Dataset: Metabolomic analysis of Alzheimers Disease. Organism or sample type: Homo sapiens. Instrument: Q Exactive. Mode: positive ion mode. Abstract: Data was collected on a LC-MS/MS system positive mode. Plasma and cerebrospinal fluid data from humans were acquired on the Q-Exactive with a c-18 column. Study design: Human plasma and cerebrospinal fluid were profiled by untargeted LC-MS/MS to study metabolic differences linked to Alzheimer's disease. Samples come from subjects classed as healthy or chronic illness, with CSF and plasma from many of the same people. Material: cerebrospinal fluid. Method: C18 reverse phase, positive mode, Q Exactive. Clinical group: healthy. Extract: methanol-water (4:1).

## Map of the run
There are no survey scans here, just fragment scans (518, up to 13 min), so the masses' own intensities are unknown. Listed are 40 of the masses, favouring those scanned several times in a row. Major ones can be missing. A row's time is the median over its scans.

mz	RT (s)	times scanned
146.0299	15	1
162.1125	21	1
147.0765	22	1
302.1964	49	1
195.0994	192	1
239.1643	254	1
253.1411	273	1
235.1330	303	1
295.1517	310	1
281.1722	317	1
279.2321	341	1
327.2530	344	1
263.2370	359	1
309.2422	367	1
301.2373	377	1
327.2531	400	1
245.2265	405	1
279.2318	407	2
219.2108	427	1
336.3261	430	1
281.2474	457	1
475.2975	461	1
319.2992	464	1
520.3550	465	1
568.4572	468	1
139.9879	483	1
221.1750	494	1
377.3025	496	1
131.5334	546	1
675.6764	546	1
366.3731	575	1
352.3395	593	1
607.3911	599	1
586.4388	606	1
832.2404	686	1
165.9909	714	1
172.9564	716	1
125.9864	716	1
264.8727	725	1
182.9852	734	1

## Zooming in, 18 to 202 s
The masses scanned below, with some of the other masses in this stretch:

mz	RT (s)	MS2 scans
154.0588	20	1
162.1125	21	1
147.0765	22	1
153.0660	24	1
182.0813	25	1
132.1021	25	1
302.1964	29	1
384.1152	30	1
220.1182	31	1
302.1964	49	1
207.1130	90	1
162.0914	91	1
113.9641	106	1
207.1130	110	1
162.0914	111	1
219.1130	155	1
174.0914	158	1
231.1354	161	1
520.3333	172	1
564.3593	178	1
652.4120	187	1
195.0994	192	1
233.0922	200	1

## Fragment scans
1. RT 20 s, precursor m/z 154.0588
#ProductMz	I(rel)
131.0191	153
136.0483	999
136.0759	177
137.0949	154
C4H9N3NaO2+; most likely C4H9N3O2 as [M+Na]+. No structure assigned.
Chance of each structure for C4H9N3O2 [M+Na]+:
Creatine, CN(CC(=O)O)C(=N)N (39%)
2-carbamimidamidopropanoic acid, CC(NC(=N)N)C(=O)O (7%)
other (54%)
Annotated peaks:
136.0483 C4H7N3NaO+

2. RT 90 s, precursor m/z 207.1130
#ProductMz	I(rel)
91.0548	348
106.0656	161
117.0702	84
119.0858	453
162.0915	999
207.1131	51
C11H14N2O2, seen as [M+H]+. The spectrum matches Phenylethylmalonamide, CCC(C(N)=O)(C(N)=O)c1ccccc1 (MSI level 2).
Annotated peaks:
91.0548 C7H7+
106.0656 C7H8N+
117.0702 C9H9+
119.0858 C9H11+
162.0915 C10H12NO+
207.1131 C11H15N2O2+ precursor

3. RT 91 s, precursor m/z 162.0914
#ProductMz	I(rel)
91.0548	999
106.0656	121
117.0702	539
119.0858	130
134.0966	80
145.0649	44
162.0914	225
Composition C10H12NO+; not identified further. Possibly formed in the source.
Annotated peaks:
91.0548 C7H7+
106.0656 C7H8N+
117.0702 C9H9+
119.0858 C9H11+
134.0966 C9H12N+
145.0649 C10H9O+
162.0914 C10H12NO+ precursor

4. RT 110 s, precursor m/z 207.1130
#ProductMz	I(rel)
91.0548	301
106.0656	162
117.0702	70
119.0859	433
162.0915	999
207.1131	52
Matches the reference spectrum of Phenylethylmalonamide. Formula C11H14N2O2, ion [M+H]+, structure CCC(C(N)=O)(C(N)=O)c1ccccc1.
Annotated peaks:
91.0548 C7H7+
106.0656 C7H8N+
117.0702 C9H9+
119.0859 C9H11+
162.0915 C10H12NO+
207.1131 C11H15N2O2+ precursor

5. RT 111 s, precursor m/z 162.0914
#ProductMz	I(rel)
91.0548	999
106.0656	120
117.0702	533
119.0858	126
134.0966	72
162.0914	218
Composition C10H12NO+; not identified further. Possibly formed in the source.
Annotated peaks:
91.0548 C7H7+
106.0656 C7H8N+
117.0702 C9H9+
119.0858 C9H11+
134.0966 C9H12N+
162.0914 C10H12NO+ precursor

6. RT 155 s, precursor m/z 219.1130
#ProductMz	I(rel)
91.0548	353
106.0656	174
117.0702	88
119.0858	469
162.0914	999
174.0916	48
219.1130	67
Composition C12H15N2O2+; not identified further.
Chance of each structure for C12H14N2O2 [M+H]+:
Primidone, CCC1(c2ccccc2)C(O)=NCN=C1O (26%)
other (74%)
Annotated peaks:
91.0548 C7H7+
106.0656 C7H8N+
117.0702 C9H9+
119.0858 C9H11+
162.0914 C10H12NO+
174.0916 C11H12NO+
219.1130 C12H15N2O2+ precursor

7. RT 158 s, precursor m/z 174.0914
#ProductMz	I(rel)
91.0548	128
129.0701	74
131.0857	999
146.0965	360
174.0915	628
Composition C11H12NO+; not identified further.
Annotated peaks:
91.0548 C7H7+
129.0701 C10H9+
131.0857 C10H11+
146.0965 C10H12N+
174.0915 C11H12NO+ precursor

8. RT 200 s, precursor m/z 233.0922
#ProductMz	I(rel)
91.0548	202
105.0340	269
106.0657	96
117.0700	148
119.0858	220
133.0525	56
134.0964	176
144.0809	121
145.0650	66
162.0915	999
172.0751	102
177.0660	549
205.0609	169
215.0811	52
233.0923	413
[M+H]+ of C12H12N2O3: Phenobarbital, CCC1(c2ccccc2)C(=O)N=C(O)NC1=O, or an isomer much like it.
Chance of each structure for C12H12N2O3 [M+H]+:
Phenobarbital, CCC1(c2ccccc2)C(=O)N=C(O)NC1=O (43%)
1-ethyl-6-phenyl-1,3-diazinane-2,4,5-trione, CCN1C(=O)NC(=O)C(=O)C1c1ccccc1 (6%)
5-[ethoxy(phenyl)methylidene]imidazolidine-2,4-dione, CCOC(=C1NC(=O)NC1=O)c1ccccc1 (5%)
5-(3-ethylphenyl)-1,3-diazinane-2,4,6-trione, CCc1cccc(C2C(=O)NC(=O)NC2=O)c1 (3%)
other (43%)
Annotated peaks:
91.0548 C7H7+
105.0340 C7H5O+
106.0657 C7H8N+
117.0700 C9H9+
119.0858 C9H11+
134.0964 C9H12N+
144.0809 C10H10N+
145.0650 C10H9O+
162.0915 C10H12NO+
177.0660 C9H9N2O2+
205.0609 C10H9N2O3+
233.0923 C12H13N2O3+ precursor

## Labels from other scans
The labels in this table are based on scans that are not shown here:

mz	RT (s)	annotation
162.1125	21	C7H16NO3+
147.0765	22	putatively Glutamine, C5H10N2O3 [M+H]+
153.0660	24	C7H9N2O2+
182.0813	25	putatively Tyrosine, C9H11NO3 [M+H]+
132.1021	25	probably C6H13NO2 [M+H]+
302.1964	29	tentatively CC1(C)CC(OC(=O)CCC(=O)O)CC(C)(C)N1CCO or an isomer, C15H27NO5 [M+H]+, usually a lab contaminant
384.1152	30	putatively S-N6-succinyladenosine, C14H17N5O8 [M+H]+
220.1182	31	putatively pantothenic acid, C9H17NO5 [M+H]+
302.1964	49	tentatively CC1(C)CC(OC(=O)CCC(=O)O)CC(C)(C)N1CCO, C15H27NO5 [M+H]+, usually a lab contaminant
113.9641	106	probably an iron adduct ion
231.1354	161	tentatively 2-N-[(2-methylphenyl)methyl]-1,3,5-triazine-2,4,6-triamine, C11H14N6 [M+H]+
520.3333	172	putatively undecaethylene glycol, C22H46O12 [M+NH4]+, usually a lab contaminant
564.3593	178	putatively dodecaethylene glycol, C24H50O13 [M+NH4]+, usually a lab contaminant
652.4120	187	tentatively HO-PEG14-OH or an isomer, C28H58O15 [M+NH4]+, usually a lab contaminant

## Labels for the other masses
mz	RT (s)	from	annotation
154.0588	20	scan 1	probably C4H9N3O2 [M+Na]+
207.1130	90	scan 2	putatively Phenylethylmalonamide, C11H14N2O2 [M+H]+
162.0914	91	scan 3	C10H12NO+
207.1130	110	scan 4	putatively Phenylethylmalonamide, C11H14N2O2 [M+H]+
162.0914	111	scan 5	C10H12NO+
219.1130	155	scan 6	C12H15N2O2+
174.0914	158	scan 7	C11H12NO+
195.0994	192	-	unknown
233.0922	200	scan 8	Phenobarbital or an isomer, C12H12N2O3 [M+H]+